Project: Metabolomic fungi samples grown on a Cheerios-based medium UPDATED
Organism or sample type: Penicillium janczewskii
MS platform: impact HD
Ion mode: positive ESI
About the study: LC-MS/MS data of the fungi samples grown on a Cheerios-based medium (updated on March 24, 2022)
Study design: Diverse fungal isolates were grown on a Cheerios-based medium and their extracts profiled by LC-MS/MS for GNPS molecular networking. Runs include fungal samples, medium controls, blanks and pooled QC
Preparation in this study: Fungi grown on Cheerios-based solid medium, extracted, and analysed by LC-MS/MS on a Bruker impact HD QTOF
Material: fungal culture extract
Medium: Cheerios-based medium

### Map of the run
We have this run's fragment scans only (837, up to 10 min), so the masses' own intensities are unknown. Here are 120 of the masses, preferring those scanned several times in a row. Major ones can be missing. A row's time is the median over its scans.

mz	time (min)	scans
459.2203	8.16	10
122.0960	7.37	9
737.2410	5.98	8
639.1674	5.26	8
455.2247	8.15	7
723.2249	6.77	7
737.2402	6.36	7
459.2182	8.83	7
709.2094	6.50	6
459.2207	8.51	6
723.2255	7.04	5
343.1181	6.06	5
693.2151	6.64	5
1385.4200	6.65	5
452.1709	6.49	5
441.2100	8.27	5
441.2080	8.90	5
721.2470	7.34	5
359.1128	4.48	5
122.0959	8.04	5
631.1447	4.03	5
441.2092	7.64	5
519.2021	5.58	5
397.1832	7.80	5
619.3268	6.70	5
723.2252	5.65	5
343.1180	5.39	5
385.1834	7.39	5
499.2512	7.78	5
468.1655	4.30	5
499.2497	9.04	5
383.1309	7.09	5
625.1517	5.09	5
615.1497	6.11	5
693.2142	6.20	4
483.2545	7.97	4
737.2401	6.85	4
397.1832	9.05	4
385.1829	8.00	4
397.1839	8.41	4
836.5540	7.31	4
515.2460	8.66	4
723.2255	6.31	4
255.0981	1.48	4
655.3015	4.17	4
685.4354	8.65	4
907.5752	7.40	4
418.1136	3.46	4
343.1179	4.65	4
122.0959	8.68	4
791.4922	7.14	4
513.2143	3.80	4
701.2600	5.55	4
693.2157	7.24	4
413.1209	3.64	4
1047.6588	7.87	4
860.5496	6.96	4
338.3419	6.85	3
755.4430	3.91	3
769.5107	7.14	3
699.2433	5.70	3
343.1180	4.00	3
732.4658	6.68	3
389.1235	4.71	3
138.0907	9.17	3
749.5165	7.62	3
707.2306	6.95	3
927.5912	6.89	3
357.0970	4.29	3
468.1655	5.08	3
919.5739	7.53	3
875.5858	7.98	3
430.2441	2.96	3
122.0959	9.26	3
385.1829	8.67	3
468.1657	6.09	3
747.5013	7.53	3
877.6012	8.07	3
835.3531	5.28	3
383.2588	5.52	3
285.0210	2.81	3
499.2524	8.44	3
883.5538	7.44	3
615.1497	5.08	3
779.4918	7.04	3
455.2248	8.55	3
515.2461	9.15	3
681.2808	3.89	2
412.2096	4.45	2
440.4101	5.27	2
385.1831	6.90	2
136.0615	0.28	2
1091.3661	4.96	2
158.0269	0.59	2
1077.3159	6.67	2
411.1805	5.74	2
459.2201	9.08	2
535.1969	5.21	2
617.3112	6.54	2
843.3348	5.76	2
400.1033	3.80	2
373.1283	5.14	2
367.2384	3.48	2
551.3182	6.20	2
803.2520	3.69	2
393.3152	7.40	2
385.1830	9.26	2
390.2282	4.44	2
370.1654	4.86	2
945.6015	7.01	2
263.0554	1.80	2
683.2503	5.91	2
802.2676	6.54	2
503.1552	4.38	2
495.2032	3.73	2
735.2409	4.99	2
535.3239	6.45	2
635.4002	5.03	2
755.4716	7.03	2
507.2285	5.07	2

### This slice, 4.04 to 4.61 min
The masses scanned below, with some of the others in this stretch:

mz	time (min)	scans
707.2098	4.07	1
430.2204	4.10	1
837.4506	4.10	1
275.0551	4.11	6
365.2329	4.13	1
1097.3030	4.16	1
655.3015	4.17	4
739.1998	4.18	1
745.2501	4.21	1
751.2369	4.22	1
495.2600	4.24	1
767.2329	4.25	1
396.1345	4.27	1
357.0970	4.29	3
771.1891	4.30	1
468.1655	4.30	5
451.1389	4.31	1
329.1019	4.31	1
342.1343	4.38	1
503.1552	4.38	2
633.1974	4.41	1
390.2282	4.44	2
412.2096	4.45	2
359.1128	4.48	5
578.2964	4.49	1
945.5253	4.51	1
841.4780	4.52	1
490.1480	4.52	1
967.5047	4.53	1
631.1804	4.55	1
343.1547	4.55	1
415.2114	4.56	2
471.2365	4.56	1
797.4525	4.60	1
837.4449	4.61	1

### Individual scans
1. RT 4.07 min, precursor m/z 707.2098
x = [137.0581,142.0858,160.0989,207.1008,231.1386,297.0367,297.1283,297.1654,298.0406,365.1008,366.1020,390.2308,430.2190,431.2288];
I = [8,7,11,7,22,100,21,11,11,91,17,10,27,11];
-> Ion formula C38H36NaO12+; adduct and structure open. A better scan would help confirm this.
Peak formulas, by exact mass: 207.1008 C12H15O3+; 231.1386 C15H19O2+; 297.0367 C14H10NaO6+; 365.1008 C21H17O6+

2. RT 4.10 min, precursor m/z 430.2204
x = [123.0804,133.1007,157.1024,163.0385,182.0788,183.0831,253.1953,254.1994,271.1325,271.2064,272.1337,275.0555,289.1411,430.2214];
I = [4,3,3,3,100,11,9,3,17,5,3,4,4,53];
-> Berkedrimane B, CC(=O)NC(C(=O)OC1CCC(C)(C)C2CC=C3C(=O)OCC3(O)C12C)C(C)C or a close isomer (C22H33NO6, [M+Na]+). Likely class: Naphthofurans.
Peak formulas, by exact mass: 123.0804 C8H11O+; 182.0788 C7H13NNaO3+; 253.1953 C19H25+; 271.1325 C17H19O3+; 289.1411 C15H22NaO4+; 430.2214 C22H33NNaO6+ precursor

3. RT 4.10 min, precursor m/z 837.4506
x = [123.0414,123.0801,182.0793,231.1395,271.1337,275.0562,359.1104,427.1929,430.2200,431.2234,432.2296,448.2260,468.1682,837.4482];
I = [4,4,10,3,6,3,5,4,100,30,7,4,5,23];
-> Appears at about the same time as scan 2, and together they fit one molecule, C22H33NO6, as [M+Na]+ there and [2M+Na]+ here. Berkedrimane B, CC(=O)NC(C(=O)OC1CCC(C)(C)C2CC=C3C(=O)OCC3(O)C12C)C(C)C or a close isomer (C22H33NO6, [2M+Na]+). Likely class: Naphthofurans. This ion alone may not settle the call.
Peak formulas, by exact mass: 123.0801 C8H11O+; 182.0793 C7H13NNaO3+; 837.4482 C44H66N2NaO12+ precursor

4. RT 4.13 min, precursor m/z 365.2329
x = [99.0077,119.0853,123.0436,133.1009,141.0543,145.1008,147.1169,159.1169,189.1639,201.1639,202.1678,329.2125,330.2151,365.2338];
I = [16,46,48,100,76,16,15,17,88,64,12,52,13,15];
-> Ion C21H33O5+, likely [M+H]+ of C21H32O5; structure open. Likely class: Naphthopyrans.
Peak formulas, by exact mass: 99.0077 C4H3O3+; 119.0853 C9H11+; 133.1009 C10H13+; 141.0543 C7H9O3+; 145.1008 C11H13+; 147.1169 C11H15+; 159.1169 C12H15+; 189.1639 C14H21+; 201.1639 C15H21+; 365.2338 C21H33O5+ precursor
Ranked candidates for C21H32O5 [M+H]+: 0.45 Talarolutin B, CC1CC(=O)C2=C(O1)OC1(C)CCC3C(C)(C)C(O)CC(O)C3(C)C1C2; 0.20 CC1CC(=O)C2=C(O1)OC1(C)C(O)CC3C(C)(C)C(O)CCC3(C)C1C2; 0.35 something else

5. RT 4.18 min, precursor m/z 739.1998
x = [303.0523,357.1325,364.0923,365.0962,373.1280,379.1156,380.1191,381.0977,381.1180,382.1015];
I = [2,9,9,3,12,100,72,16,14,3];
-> Tentative composition C38H36NaO14+.
Peak formulas, by exact mass: 357.1325 C20H21O6+; 373.1280 C20H21O7+; 380.1191 C29H16O+•; 381.0977 C21H17O7+

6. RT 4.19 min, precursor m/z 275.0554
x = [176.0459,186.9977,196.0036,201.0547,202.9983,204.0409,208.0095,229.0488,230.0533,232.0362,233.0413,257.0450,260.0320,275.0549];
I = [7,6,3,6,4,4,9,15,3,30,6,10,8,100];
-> Ion formula C14H11O6+; adduct and structure open.
Peak formulas, by exact mass: 176.0459 C10H8O3+•; 201.0547 C12H9O3+ (C2H2O3 lost); 204.0409 C11H8O4+•; 229.0488 C13H9O4+ (CH2O2 lost); 232.0362 C12H8O5+•; 257.0450 C14H9O5+ (H2O lost); 260.0320 C13H8O6+•; 275.0549 C14H11O6+ precursor

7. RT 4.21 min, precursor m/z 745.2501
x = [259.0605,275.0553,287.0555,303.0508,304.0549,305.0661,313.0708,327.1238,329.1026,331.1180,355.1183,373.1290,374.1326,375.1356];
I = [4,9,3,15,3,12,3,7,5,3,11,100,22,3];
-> Ion formula C40H41O14+; adduct and structure open. Likely class: Naphthofurans.
Peak formulas, by exact mass: 275.0553 C14H11O6+; 303.0508 C15H11O7+; 305.0661 C15H13O7+; 329.1026 C18H17O6+; 355.1183 C20H19O6+; 373.1290 C20H21O7+

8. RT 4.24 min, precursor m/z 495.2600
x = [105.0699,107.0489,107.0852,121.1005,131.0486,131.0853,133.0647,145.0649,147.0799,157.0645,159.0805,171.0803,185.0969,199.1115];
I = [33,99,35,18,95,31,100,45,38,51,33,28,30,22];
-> Tentative composition C26H39O9+.
Peak formulas, by exact mass: 105.0699 C8H9+; 107.0489 C7H7O+; 107.0852 C8H11+; 121.1005 C9H13+; 131.0486 C9H7O+; 131.0853 C10H11+; 133.0647 C9H9O+; 145.0649 C10H9O+; 147.0799 C10H11O+; 157.0645 C11H9O+; 159.0805 C11H11O+; 171.0803 C12H11O+; 199.1115 C14H15O+

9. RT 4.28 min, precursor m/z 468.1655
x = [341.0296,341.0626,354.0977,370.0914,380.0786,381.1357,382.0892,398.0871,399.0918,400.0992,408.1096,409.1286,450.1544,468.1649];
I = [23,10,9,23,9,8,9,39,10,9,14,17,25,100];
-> Tentative composition C25H26NO8+.
Peak formulas, by exact mass: 341.0296 C17H9O8+; 354.0977 C19H16NO6+; 370.0914 C19H16NO7+ (C6H10O lost); 398.0871 C20H16NO8+ (C5H10 lost); 409.1286 C23H21O7+ (C2H5NO lost); 450.1544 C25H24NO7+ (H2O lost); 468.1649 C25H26NO8+ precursor

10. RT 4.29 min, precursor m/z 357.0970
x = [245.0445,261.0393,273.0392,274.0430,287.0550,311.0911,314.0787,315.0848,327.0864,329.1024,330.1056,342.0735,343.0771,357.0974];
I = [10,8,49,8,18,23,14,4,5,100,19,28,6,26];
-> Ion formula C19H17O7+; adduct and structure open.
Peak formulas, by exact mass: 245.0445 C13H9O5+; 261.0393 C13H9O6+ (C6H8O lost); 273.0392 C14H9O6+ (C5H8O lost); 287.0550 C15H11O6+ (C4H6O lost); 311.0911 C18H15O5+ (CH2O2 lost); 314.0787 C17H14O6+•; 327.0864 C18H15O6+ (CH2O lost); 329.1024 C18H17O6+ (CO lost); 342.0735 C18H14O7+•; 357.0974 C19H17O7+ precursor

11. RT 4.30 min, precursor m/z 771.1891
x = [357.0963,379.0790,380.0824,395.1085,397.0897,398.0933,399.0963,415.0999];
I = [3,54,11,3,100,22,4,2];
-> Ion formula C38H36NaO16+; adduct and structure open.

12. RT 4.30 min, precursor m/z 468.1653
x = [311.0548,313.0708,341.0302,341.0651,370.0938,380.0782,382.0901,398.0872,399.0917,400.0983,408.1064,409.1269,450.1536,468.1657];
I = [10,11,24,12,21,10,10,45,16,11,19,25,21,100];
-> Tentative composition C25H26NO8+.
Peak formulas, by exact mass: 311.0548 C17H11O6+; 313.0708 C17H13O6+; 341.0651 C18H13O7+; 382.0901 C20H16NO7+ (C5H10O lost); 398.0872 C20H16NO8+ (C5H10 lost); 408.1064 C22H18NO7+ (C3H8O lost); 409.1269 C23H21O7+ (C2H5NO lost); 450.1536 C25H24NO7+ (H2O lost); 468.1657 C25H26NO8+ precursor

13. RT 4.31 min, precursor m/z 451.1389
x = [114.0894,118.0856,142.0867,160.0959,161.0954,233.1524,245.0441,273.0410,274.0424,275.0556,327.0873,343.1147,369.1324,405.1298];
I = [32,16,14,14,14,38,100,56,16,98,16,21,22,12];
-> Tentative composition C25H23O8+. This ion alone may not settle the call.

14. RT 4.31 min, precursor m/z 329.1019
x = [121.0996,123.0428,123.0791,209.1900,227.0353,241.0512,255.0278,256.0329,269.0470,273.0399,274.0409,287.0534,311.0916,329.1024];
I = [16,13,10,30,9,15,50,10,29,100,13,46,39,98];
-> Ion C18H17O6+, likely [M+H]+ of C18H16O6; structure open.
Peak formulas, by exact mass: 273.0399 C14H9O6+ (C4H8 lost); 287.0534 C15H11O6+ (C3H6 lost); 311.0916 C18H15O5+ (H2O lost); 329.1024 C18H17O6+ precursor
Ranked candidates for C18H16O6 [M+H]+: 0.07 Ugaxanthone, CC(C)=CCc1c(O)cc(O)c2c(=O)c3ccc(O)c(O)c3oc12; 0.07 CC1(C)CCc2c(c(O)cc3oc4c(O)cc(O)cc4c(=O)c23)O1; 0.05 1,3,6,7-Tetrahydroxy-8-prenylxanthone, CC(C)=CCc1c(O)c(O)cc2oc3cc(O)cc(O)c3c(=O)c12; 0.05 CC(C)=CCc1c(O)cc2oc3c(O)c(O)ccc3c(=O)c2c1O; 0.04 CC(C)=CCc1c(O)cc(O)c2c(=O)c3cc(O)cc(O)c3oc12; 0.72 something else

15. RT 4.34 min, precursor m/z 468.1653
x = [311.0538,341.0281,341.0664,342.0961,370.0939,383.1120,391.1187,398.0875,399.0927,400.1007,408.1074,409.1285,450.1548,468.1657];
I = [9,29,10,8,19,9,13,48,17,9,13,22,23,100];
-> Tentative composition C25H26NO8+.
Peak formulas, by exact mass: 311.0538 C17H11O6+; 341.0281 C17H9O8+; 341.0664 C18H13O7+; 342.0961 C18H16NO6+; 383.1120 C21H19O7+ (C4H7NO lost); 391.1187 C23H19O6+ (C2H7NO2 lost); 398.0875 C20H16NO8+ (C5H10 lost); 400.1007 C20H18NO8+ (C5H8 lost); 408.1074 C22H18NO7+ (C3H8O lost); 409.1285 C23H21O7+ (C2H5NO lost); 450.1548 C25H24NO7+ (H2O lost); 468.1657 C25H26NO8+ precursor

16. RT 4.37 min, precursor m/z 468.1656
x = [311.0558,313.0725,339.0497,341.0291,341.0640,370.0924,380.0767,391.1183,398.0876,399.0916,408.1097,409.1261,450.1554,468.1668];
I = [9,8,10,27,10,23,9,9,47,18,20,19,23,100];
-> Tentative composition C25H26NO8+.
Peak formulas, by exact mass: 311.0558 C17H11O6+; 339.0497 C18H11O7+; 341.0291 C17H9O8+; 341.0640 C18H13O7+; 370.0924 C19H16NO7+ (C6H10O lost); 380.0767 C20H14NO7+ (C5H12O lost); 391.1183 C23H19O6+ (C2H7NO2 lost); 398.0876 C20H16NO8+ (C5H10 lost); 409.1261 C23H21O7+ (C2H5NO lost); 450.1554 C25H24NO7+ (H2O lost); 468.1668 C25H26NO8+ precursor

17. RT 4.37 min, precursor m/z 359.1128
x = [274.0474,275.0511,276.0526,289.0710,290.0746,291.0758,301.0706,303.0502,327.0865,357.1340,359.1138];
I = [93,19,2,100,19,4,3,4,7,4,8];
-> Ion C19H19O7+, likely [M+H]+ of C19H18O7; structure open.
Peak formulas, by exact mass: 274.0474 C14H10O6+•; 289.0710 C15H13O6+ (C4H6O lost); 327.0865 C18H15O6+ (CH4O lost); 359.1138 C19H19O7+ precursor

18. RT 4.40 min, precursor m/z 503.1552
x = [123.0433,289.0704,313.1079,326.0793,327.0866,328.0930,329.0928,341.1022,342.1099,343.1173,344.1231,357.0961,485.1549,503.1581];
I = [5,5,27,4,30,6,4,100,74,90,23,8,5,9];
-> Tentative composition C25H27O11+.
Peak formulas, by exact mass: 289.0704 C15H13O6+; 313.1079 C18H17O5+; 327.0866 C18H15O6+; 341.1022 C19H17O6+; 342.1099 C19H18O6+•; 343.1173 C19H19O6+; 357.0961 C19H17O7+; 503.1581 C25H27O11+ precursor

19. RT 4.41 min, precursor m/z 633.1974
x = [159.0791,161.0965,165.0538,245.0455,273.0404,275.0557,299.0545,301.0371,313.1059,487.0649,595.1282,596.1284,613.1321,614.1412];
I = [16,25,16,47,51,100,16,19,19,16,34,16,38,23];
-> Not annotated.

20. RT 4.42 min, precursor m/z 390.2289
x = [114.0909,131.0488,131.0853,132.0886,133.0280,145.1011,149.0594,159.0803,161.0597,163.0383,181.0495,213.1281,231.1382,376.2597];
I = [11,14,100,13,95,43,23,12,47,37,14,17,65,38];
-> Ion formula C22H32NO5+; adduct and structure open. Likely class: Naphthofurans.
Peak formulas, by exact mass: 114.0909 C6H12NO+; 131.0488 C9H7O+; 131.0853 C10H11+; 133.0280 C8H5O2+; 145.1011 C11H13+; 149.0594 C9H9O2+; 159.0803 C11H11O+; 161.0597 C10H9O2+; 163.0383 C9H7O3+; 181.0495 C9H9O4+; 231.1382 C15H19O2+

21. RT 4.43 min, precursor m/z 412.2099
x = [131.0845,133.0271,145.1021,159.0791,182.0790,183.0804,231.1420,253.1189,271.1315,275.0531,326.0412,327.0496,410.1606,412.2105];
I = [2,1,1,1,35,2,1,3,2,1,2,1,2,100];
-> Ion C22H31NNaO5+, likely [M+Na]+ of C22H31NO5; structure open.
Peak formulas, by exact mass: 131.0845 C10H11+; 182.0790 C7H13NNaO3+; 253.1189 C15H18NaO2+; 271.1315 C17H19O3+; 412.2105 C22H31NNaO5+ precursor
Ranked candidates for C22H31NO5 [M+Na]+: 0.34 Purpuride C, CC(=O)NC(C(=O)OC1CCC(C)(C)C2CC=C3C(=O)OC=C3C12C)C(C)C; 0.66 something else

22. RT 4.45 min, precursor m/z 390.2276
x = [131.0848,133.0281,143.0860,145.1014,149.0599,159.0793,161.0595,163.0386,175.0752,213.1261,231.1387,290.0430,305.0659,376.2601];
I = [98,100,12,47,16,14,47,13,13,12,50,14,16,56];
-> Appears at about the same time as scan 21, and the two masses fit one molecule, C22H31NO5, as [M+Na]+ there and [M+H]+ here. That would make the ion C22H32NO5+.
Peak formulas, by exact mass: 131.0848 C10H11+; 133.0281 C8H5O2+; 143.0860 C11H11+; 145.1014 C11H13+; 149.0599 C9H9O2+; 159.0793 C11H11O+; 161.0595 C10H9O2+; 163.0386 C9H7O3+; 175.0752 C11H11O2+; 213.1261 C15H17O+

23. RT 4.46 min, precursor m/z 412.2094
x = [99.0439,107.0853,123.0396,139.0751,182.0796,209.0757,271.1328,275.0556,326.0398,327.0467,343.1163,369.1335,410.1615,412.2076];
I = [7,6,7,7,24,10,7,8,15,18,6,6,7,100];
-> Ion formula C22H31NNaO5+; adduct and structure open. A better scan would help confirm this.

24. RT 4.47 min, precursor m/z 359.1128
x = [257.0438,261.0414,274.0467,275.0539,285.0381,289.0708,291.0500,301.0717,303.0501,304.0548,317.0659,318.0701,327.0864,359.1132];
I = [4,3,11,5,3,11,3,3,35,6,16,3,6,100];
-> Ion C19H19O7+, likely [M+H]+ of C19H18O7; structure open.
Peak formulas, by exact mass: 257.0438 C14H9O5+; 274.0467 C14H10O6+•; 275.0539 C14H11O6+ (C5H8O lost); 285.0381 C15H9O6+ (C4H10O lost); 289.0708 C15H13O6+ (C4H6O lost); 291.0500 C14H11O7+ (C5H8 lost); 303.0501 C15H11O7+ (C4H8 lost); 317.0659 C16H13O7+ (C3H6 lost); 327.0864 C18H15O6+ (CH4O lost); 359.1132 C19H19O7+ precursor

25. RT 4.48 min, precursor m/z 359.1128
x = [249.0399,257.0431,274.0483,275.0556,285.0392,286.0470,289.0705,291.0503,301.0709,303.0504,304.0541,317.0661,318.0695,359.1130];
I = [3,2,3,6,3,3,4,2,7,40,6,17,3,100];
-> Ion C19H19O7+, likely [M+H]+ of C19H18O7; structure open.
Peak formulas, by exact mass: 249.0399 C12H9O6+; 257.0431 C14H9O5+; 275.0556 C14H11O6+ (C5H8O lost); 285.0392 C15H9O6+ (C4H10O lost); 289.0705 C15H13O6+ (C4H6O lost); 291.0503 C14H11O7+ (C5H8 lost); 301.0709 C16H13O6+ (C3H6O lost); 303.0504 C15H11O7+ (C4H8 lost); 317.0661 C16H13O7+ (C3H6 lost); 359.1130 C19H19O7+ precursor

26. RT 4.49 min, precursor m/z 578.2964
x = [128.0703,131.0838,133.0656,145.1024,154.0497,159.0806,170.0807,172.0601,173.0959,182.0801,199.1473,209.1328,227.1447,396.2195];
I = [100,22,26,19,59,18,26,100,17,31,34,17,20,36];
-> Tentative composition C30H44NO10+.
Peak formulas, by exact mass: 154.0497 C7H8NO3+; 159.0806 C11H11O+; 170.0807 C8H12NO3+; 172.0601 C7H10NO4+; 173.0959 C12H13O+; 182.0801 C9H12NO3+; 199.1473 C15H19+; 209.1328 C16H17+

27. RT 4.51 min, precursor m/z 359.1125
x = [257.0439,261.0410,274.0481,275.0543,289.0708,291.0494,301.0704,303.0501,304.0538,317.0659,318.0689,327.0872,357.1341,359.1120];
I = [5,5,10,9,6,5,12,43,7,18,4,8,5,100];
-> Ion C19H19O7+, likely [M+H]+ of C19H18O7; structure open.
Peak formulas, by exact mass: 257.0439 C14H9O5+; 275.0543 C14H11O6+ (C5H8O lost); 289.0708 C15H13O6+ (C4H6O lost); 291.0494 C14H11O7+ (C5H8 lost); 301.0704 C16H13O6+ (C3H6O lost); 303.0501 C15H11O7+ (C4H8 lost); 317.0659 C16H13O7+ (C3H6 lost); 327.0872 C18H15O6+ (CH4O lost); 359.1120 C19H19O7+ precursor

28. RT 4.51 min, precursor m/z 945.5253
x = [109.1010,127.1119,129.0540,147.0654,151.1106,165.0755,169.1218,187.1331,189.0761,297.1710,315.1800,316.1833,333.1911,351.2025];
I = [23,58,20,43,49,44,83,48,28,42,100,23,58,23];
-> By mass alone: 169.1218 C10H17O2+, 127.1119 C8H15O+, 109.1010 C8H13+.

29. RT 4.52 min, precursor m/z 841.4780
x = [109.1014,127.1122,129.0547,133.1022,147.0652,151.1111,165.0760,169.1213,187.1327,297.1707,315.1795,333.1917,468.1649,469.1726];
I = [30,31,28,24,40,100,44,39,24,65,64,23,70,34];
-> By mass alone: 129.0547 C6H9O3+, 127.1122 C8H15O+, 109.1014 C8H13+.

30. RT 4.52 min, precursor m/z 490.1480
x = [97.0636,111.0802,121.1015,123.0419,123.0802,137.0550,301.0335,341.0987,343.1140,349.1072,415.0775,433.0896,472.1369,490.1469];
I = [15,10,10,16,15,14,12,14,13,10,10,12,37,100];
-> Precursor loses H2O to 472.1369. By mass alone: 123.0802 C8H11O+, 121.1015 C9H13+, 111.0802 C7H11O+.

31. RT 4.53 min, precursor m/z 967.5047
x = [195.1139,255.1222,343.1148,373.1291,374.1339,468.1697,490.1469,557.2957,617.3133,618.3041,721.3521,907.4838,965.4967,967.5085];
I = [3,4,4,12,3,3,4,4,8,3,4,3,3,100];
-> Precursor loses C2H4O2 to 907.4838.

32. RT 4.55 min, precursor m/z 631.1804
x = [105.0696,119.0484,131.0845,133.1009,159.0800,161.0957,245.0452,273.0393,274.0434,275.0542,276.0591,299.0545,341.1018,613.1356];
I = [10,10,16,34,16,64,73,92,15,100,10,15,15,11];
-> By mass alone: 133.1009 C10H13+, 105.0696 C8H9+.

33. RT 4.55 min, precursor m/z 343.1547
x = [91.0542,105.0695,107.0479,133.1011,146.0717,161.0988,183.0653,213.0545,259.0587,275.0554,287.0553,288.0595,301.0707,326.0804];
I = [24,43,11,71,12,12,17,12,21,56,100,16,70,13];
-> Ion formula C20H23O5+; adduct and structure open.

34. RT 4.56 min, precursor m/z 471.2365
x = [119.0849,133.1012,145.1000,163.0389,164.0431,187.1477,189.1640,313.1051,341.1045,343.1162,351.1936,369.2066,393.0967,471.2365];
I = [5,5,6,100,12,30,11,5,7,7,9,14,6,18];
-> Ion formula C27H35O7+; adduct and structure open. Likely class: Benzofurans.
Peak formulas, by exact mass: 119.0849 C9H11+; 133.1012 C10H13+; 145.1000 C11H13+; 163.0389 C9H7O3+; 187.1477 C14H19+; 189.1640 C14H21+; 313.1051 C18H17O5+; 343.1162 C19H19O6+; 351.1936 C23H27O3+; 369.2066 C23H29O4+; 471.2365 C27H35O7+ precursor

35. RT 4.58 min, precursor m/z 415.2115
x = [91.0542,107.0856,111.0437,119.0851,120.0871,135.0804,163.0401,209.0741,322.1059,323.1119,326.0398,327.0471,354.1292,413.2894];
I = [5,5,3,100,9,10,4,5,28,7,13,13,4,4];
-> Ion C24H31O6+, likely [M+H]+ of C24H30O6; structure open.
Peak formulas, by exact mass: 91.0542 C7H7+; 107.0856 C8H11+; 119.0851 C9H11+; 135.0804 C9H11O+

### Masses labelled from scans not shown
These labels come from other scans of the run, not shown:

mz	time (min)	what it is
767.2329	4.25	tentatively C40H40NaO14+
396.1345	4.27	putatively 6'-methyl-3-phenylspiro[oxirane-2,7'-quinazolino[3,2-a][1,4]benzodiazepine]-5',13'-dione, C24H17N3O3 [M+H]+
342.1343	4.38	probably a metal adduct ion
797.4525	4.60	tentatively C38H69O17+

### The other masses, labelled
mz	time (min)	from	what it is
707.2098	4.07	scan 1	probably C38H36NaO12+
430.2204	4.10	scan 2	Berkedrimane B or an isomer, C22H33NO6 [M+Na]+
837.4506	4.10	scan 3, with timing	probably [2M+Na]+ of the molecule that gives 430.2204 (Berkedrimane B or an isomer)
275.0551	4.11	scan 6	C14H11O6+
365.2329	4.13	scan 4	probably C21H32O5 [M+H]+
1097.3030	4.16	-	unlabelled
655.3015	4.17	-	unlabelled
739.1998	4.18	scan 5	tentatively C38H36NaO14+
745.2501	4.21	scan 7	C40H41O14+
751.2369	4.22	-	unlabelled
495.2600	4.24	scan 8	tentatively C26H39O9+
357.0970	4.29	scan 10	C19H17O7+
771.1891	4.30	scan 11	C38H36NaO16+
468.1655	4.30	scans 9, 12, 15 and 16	tentatively C25H26NO8+
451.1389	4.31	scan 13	tentatively C25H23O8+
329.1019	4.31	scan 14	probably C18H16O6 [M+H]+
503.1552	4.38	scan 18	tentatively C25H27O11+
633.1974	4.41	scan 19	unlabelled
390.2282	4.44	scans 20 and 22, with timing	probably [M+H]+ of the molecule that gives 412.2096 (C22H31NO5)
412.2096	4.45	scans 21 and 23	probably C22H31NO5 [M+Na]+
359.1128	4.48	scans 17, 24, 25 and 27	probably C19H18O7 [M+H]+
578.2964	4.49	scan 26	tentatively C30H44NO10+
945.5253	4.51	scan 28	unlabelled
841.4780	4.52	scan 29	unlabelled
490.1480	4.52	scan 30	unlabelled
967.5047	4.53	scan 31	unlabelled
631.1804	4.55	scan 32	unlabelled
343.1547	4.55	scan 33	probably C20H23O5+
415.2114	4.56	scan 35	probably C24H30O6 [M+H]+
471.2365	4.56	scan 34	C27H35O7+
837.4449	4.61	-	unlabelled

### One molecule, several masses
- At 4.10 min, 2 masses probably come from one molecule, Berkedrimane B or an isomer (C22H33NO6): 430.2204 [M+Na]+ and 837.4506 [2M+Na]+.
- At 4.45 min, 2 masses probably come from one molecule, C22H31NO5: 412.2096 [M+Na]+ and 390.2282 [M+H]+.